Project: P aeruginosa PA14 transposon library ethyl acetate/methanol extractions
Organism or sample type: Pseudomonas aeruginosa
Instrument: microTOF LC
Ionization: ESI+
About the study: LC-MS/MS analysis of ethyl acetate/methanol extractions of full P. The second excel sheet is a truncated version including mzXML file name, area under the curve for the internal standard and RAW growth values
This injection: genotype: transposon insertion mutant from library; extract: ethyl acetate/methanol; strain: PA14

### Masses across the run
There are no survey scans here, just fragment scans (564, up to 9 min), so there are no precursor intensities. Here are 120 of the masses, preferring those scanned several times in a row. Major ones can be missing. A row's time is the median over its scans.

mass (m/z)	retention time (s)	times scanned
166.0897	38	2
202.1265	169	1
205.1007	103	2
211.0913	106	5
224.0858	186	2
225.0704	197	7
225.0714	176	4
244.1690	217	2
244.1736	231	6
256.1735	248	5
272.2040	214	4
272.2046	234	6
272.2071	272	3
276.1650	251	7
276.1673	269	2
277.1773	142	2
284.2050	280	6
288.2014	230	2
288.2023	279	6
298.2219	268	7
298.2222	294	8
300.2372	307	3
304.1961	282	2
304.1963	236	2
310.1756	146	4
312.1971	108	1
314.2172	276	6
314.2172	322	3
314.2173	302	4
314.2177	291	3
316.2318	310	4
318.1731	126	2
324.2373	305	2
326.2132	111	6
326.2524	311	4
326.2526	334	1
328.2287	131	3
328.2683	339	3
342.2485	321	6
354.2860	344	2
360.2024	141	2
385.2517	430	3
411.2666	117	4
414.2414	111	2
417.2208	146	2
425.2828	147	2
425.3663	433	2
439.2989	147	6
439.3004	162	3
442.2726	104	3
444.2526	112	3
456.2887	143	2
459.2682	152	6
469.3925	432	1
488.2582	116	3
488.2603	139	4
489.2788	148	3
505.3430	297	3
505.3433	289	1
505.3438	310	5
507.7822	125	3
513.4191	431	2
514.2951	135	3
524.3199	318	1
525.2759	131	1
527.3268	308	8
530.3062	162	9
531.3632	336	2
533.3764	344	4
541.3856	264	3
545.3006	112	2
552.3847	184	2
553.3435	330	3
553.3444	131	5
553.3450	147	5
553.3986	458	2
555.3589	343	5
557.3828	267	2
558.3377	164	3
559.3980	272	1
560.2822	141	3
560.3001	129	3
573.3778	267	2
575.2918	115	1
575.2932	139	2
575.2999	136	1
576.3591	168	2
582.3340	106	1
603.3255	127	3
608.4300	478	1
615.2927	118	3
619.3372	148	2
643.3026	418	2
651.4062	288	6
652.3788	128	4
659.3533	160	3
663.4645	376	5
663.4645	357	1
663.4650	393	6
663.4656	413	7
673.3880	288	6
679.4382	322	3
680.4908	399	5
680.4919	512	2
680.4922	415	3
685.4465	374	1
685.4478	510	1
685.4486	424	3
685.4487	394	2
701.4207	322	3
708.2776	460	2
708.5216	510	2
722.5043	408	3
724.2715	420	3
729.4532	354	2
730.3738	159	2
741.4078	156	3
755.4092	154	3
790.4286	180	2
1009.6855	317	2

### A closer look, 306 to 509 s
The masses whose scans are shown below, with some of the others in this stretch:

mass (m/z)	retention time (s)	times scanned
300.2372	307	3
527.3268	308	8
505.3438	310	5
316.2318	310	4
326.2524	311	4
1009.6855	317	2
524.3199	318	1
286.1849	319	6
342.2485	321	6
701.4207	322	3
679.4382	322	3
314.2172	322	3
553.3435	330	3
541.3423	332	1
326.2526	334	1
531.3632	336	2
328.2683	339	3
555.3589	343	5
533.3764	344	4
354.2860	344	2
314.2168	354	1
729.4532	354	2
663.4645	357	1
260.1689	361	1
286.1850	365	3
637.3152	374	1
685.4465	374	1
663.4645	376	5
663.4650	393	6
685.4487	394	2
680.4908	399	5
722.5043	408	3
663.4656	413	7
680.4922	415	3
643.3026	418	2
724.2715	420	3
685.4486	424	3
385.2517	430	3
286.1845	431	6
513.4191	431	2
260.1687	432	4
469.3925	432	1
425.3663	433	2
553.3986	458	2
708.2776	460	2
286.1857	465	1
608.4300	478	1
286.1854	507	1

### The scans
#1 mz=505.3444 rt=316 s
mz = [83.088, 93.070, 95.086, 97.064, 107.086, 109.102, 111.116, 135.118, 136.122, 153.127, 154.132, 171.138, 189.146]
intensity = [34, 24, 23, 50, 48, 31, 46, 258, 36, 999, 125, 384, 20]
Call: [M+H]+ of C26H48O9; probably Rha-C10-C10, CCCCCCCC(CC(=O)O)OC(=O)CC(CCCCCCC)OC1OC(C)C(O)C(O)C1O or a near isomer. Class: Fatty Acyls.

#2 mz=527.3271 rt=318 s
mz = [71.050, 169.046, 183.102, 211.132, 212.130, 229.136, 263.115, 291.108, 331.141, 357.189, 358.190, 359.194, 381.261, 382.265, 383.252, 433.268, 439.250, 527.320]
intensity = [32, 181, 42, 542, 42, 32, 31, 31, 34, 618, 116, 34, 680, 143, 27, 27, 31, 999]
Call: Elutes with scan 1, and together they fit one molecule, C26H48O9, as [M+H]+ there and [M+Na]+ here. [M+Na]+ of C26H48O9; probably Rha-C10-C10, CCCCCCCC(CC(=O)O)OC(=O)CC(CCCCCCC)OC1OC(C)C(O)C(O)C1O or a near isomer. Class: Fatty Acyls.

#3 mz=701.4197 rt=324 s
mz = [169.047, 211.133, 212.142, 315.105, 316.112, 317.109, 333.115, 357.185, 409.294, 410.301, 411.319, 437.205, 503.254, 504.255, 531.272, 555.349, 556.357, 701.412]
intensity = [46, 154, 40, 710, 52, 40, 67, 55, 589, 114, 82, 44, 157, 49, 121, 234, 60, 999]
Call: Tentatively CCCCCCCCCC(CC(=O)O)OC(=O)CC(CCCCCCC)OC1OC(C)C(O)C(O)C1OC1OC(C)C(O)C(O)C1O or a related isomer (C34H62O13, [M+Na]+). Class: Fatty Acyls.
Possible structures for C34H62O13 [M+Na]+ (probability): CCCCCCCCCC(CC(=O)O)OC(=O)CC(CCCCCCC)OC1OC(C)C(O)C(O)C1OC1OC(C)C(O)C(O)C1O, p=0.38 | not listed, p=0.62

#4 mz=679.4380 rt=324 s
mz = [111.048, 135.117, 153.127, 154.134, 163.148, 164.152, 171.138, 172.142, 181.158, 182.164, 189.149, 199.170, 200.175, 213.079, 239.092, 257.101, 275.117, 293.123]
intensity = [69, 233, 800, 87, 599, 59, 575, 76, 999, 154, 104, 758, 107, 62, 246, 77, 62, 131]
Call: Appears at about the same time as scan 3, and the two masses fit one molecule, C34H62O13, as [M+Na]+ there and [M+H]+ here. Tentatively CCCCCCCCCC(CC(=O)O)OC(=O)CC(CCCCCCC)OC1OC(C)C(O)C(O)C1OC1OC(C)C(O)C(O)C1O or a related isomer (C34H62O13, [M+H]+).
Possible structures for C34H62O13 [M+H]+ (probability): CCCCCCCCCC(CC(=O)O)OC(=O)CC(CCCCCCC)OC1OC(C)C(O)C(O)C1OC1OC(C)C(O)C(O)C1O, p=0.16 | CCCCCCCCCC(CC(=O)OC(CCCCCCC)CC(=O)O)OC1OC(C)C(O)C(O)C1OC1OC(C)C(O)C(O)C1O, p=0.14 | CCCCCCCCCC(CC(=O)O)OC(=O)CC(CCCCCCC)OC1OC(C)C(O)C(OC2OC(C)C(O)C(O)C2O)C1O, p=0.04 | not listed, p=0.66

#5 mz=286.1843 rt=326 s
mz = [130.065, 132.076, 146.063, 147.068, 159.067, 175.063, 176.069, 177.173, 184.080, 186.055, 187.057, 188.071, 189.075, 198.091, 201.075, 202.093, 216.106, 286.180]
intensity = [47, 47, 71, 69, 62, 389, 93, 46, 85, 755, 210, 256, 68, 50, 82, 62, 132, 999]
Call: Probably not a sample metabolite as such: calcium adduct ion, CaC17H28N+.

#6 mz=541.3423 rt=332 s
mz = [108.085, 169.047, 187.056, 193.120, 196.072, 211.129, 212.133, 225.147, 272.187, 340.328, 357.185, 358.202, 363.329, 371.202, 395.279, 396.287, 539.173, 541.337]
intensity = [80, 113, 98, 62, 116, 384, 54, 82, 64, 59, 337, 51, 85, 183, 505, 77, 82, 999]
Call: Neutral losses: C6H10O4 to 395.279. C27H50NaO9+; most likely C27H50O9 as [M+Na]+. No structure assigned. A better scan would help confirm this.

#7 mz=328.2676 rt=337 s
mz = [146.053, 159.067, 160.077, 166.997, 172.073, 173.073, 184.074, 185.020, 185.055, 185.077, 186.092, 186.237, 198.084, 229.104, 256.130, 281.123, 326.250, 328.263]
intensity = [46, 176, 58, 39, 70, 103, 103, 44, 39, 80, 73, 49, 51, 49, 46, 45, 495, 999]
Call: Ion formula probably C22H34NO+. A better scan would help confirm this.

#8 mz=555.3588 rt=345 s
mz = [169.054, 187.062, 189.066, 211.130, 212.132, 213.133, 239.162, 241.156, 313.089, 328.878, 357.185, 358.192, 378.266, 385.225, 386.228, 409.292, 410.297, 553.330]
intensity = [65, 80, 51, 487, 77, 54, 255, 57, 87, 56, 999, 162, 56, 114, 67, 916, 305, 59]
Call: Tentatively CCCCCCCCCC(CC(=O)O)OC(=O)CC(CCCCCCC)OC1OC(C)C(O)C(O)C1O or a related isomer (C28H52O9, [M+Na]+). Class: Fatty Acyls.
Possible structures for C28H52O9 [M+Na]+ (probability): CCCCCCCCCC(CC(=O)O)OC(=O)CC(CCCCCCC)OC1OC(C)C(O)C(O)C1O, p=0.41 | CCCCCCCCCC(CC(=O)OC(CCCCCCC)CC(=O)O)OC1OC(C)C(O)C(O)C1O, p=0.14 | not listed, p=0.45

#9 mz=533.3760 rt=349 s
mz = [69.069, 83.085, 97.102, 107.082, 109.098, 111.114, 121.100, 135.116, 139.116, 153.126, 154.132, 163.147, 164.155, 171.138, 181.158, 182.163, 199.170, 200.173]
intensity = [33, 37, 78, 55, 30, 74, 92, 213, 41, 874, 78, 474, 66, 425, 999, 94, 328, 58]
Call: Elutes with scan 8, and the two masses fit one molecule, C28H52O9, as [M+Na]+ there and [M+H]+ here. Going by this scan only: Tentatively CCCCCCCCCC(CC(=O)OC(CCCCCCC)CC(=O)O)OC1OC(C)C(O)C(O)C1O or a related isomer (C28H52O9, [M+H]+). Class: Fatty Acyls.
Possible structures for C28H52O9 [M+H]+ (probability): CCCCCCCCCC(CC(=O)OC(CCCCCCC)CC(=O)O)OC1OC(C)C(O)C(O)C1O, p=0.26 | CCCCCCCCCC(CC(=O)O)OC(=O)CC(CCCCCCC)OC1OC(C)C(O)C(O)C1O, p=0.18 | not listed, p=0.56

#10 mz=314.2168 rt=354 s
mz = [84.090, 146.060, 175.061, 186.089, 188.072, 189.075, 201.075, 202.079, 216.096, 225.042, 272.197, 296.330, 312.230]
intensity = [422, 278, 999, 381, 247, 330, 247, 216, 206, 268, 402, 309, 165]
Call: Reads as metal adduct ion. A better scan would help confirm this.

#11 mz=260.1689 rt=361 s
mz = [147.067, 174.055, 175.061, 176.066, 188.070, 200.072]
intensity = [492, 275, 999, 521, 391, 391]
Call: C16H22NO2+; most likely C16H21NO2 as [M+H]+. No structure assigned.
Possible structures for C16H21NO2 [M+H]+ (probability): 2-heptyl-3-hydroxy-4(1H)-Quinolone, CCCCCCCc1nc2ccccc2c(O)c1O, p=0.24 | not listed, p=0.76

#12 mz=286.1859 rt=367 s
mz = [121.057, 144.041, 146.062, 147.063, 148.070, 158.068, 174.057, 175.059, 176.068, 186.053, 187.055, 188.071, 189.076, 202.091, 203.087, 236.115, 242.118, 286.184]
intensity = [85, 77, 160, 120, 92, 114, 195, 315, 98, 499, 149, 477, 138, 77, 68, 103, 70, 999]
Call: Probably not a sample metabolite as such: calcium adduct ion, CaC17H28N+. A better scan would help confirm this.

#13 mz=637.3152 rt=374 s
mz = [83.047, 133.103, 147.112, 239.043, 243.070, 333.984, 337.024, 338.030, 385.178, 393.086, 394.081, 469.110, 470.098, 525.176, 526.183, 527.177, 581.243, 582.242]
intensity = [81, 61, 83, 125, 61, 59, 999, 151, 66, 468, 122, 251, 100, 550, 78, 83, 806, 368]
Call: Ion formula probably C33H51O8P2+.
Possible structures for C33H50O8P2 [M+H]+ (probability): CC(C)(C)c1ccc(OP2(=O)OCC3(CO2)COP(=O)(Oc2ccc(C(C)(C)C)cc2C(C)(C)C)OC3)c(C(C)(C)C)c1, p=0.47 | not listed, p=0.53

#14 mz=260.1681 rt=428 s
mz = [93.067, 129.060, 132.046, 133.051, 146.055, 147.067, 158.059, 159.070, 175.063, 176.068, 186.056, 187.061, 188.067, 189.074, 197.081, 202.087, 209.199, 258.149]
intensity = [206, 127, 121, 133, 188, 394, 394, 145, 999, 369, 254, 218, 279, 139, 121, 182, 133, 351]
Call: Ion formula probably C16H22NO2+. A better scan would help confirm this.

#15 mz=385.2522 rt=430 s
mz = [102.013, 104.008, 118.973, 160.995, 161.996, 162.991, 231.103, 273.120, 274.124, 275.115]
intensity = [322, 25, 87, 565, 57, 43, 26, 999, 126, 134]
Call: C19H37N4S2+; most likely C19H36N4S2 as [M+H]+. No structure assigned.
Possible structures for C19H36N4S2 [M+H]+ (probability): 6-(dioctylamino)-1H-1,3,5-triazine-2,4-dithione, CCCCCCCCN(CCCCCCCC)c1nc(=S)[nH]c(=S)[nH]1, p=0.10 | 6-[bis(2-ethylhexyl)amino]-1H-1,3,5-triazine-2,4-dithione, CCCCC(CC)CN(CC(CC)CCCC)c1nc(=S)[nH]c(=S)[nH]1, p=0.06 | not listed, p=0.84

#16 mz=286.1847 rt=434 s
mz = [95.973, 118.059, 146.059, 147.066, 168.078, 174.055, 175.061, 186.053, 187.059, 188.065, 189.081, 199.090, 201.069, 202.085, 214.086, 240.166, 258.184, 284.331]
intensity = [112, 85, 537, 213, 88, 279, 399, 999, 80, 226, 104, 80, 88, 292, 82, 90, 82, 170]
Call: Probably not a sample metabolite as such: calcium adduct ion, CaC17H28N+. A better scan would help confirm this.

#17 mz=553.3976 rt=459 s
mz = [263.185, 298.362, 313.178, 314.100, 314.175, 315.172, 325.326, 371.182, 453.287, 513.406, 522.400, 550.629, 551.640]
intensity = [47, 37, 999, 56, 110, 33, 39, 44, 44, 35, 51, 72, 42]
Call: Tentatively CCCCCCCCCCCCOC(=O)CCSCCC(=O)OCCCCCCC(O)CCCCC or a related isomer (C30H58O5S, [M+Na]+). This ion alone may not settle the call.

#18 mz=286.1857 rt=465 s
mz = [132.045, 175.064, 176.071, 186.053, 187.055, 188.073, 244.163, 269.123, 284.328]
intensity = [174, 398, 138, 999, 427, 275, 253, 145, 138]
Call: Probably not a sample metabolite as such: calcium adduct ion, CaC15H29NNa+.

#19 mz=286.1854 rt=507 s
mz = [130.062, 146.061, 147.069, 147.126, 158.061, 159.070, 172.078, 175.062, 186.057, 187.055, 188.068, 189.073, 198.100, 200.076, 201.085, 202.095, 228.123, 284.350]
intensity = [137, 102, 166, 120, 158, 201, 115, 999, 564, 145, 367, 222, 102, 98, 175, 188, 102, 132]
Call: Probably not a sample metabolite as such: calcium adduct ion, CaC17H28N+.

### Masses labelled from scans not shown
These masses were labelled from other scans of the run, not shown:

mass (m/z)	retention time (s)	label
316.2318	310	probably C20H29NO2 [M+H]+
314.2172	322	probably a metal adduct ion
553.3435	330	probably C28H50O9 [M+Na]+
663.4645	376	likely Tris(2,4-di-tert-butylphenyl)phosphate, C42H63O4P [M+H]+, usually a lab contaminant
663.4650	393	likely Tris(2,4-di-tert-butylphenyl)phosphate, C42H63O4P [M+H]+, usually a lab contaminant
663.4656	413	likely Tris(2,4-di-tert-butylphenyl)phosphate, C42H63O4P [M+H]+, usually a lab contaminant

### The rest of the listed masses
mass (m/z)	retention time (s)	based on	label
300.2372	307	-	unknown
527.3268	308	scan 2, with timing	probably [M+Na]+ of the molecule that gives 505.3438 (likely Rha-C10-C10 or an isomer)
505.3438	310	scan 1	likely Rha-C10-C10 or an isomer, C26H48O9 [M+H]+
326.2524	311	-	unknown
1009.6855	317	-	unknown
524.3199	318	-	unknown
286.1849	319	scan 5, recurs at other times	probably a calcium adduct ion (perhaps background, or a peak's tail)
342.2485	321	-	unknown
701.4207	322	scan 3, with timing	probably [M+Na]+ of the molecule that gives 679.4382 (C34H62O13)
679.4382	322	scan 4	tentatively CCCCCCCCCC(CC(=O)O)OC(=O)CC(CCCCCCC)OC1OC(C)C(O)C(O)C1OC1OC(C)C(O)C(O)C1O or an isomer, C34H62O13 [M+H]+
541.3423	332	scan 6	probably C27H50O9 [M+Na]+
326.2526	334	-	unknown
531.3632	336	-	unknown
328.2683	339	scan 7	tentatively C22H34NO+
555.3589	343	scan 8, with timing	tentatively CCCCCCCCCC(CC(=O)O)OC(=O)CC(CCCCCCC)OC1OC(C)C(O)C(O)C1O or an isomer, C28H52O9 [M+Na]+, though it may just be [M+Na]+ of the molecule that gives 533.3764 (C28H52O9)
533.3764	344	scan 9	tentatively CCCCCCCCCC(CC(=O)OC(CCCCCCC)CC(=O)O)OC1OC(C)C(O)C(O)C1O or an isomer, C28H52O9 [M+H]+
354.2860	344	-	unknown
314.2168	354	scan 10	probably a metal adduct ion
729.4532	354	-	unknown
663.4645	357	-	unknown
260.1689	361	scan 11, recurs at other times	probably C16H21NO2 [M+H]+ (perhaps background, or a peak's tail)
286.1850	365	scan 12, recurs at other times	probably a calcium adduct ion (perhaps background, or a peak's tail)
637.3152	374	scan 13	tentatively C33H51O8P2+
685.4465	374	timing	probably [M+Na]+ of the molecule that gives 663.4645 (likely Tris(2,4-di-tert-butylphenyl)phosphate), usually a lab contaminant
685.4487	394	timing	probably [M+Na]+ of the molecule that gives 663.4650 (likely Tris(2,4-di-tert-butylphenyl)phosphate), usually a lab contaminant
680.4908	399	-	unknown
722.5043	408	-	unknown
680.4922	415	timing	probably [M+NH4]+ of the molecule that gives 663.4656 (likely Tris(2,4-di-tert-butylphenyl)phosphate), usually a lab contaminant
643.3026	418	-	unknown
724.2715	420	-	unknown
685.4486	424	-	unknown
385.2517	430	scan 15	probably C19H36N4S2 [M+H]+
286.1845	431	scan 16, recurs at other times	probably a calcium adduct ion (perhaps background, or a peak's tail)
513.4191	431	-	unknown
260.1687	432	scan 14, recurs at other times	tentatively C16H22NO2+ (perhaps background, or a peak's tail)
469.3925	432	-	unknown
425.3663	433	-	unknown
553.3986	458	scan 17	tentatively CCCCCCCCCCCCOC(=O)CCSCCC(=O)OCCCCCCC(O)CCCCC or an isomer, C30H58O5S [M+Na]+, usually a lab contaminant
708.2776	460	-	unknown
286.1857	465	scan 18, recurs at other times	probably a calcium adduct ion (perhaps background, or a peak's tail)
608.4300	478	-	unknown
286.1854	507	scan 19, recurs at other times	probably a calcium adduct ion (perhaps background, or a peak's tail)

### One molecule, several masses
- At 310 s, 2 masses probably come from one molecule, likely Rha-C10-C10 or an isomer (C26H48O9): 505.3438 [M+H]+ and 527.3268 [M+Na]+.
- At 322 s, 2 masses probably come from one molecule, tentatively CCCCCCCCCC(CC(=O)O)OC(=O)CC(CCCCCCC)OC1OC(C)C(O)C(O)C1OC1OC(C)C(O)C(O)C1O or an isomer (C34H62O13): 679.4382 [M+H]+ and 701.4207 [M+Na]+.
- At 376 s, 2 masses probably come from one molecule, likely Tris(2,4-di-tert-butylphenyl)phosphate (C42H63O4P), usually a lab contaminant: 663.4645 [M+H]+ and 685.4465 [M+Na]+.
- At 393 s, 2 masses probably come from one molecule, likely Tris(2,4-di-tert-butylphenyl)phosphate (C42H63O4P), usually a lab contaminant: 663.4650 [M+H]+ and 685.4487 [M+Na]+.
- At 413 s, 2 masses probably come from one molecule, likely Tris(2,4-di-tert-butylphenyl)phosphate (C42H63O4P), usually a lab contaminant: 663.4656 [M+H]+ and 680.4922 [M+NH4]+.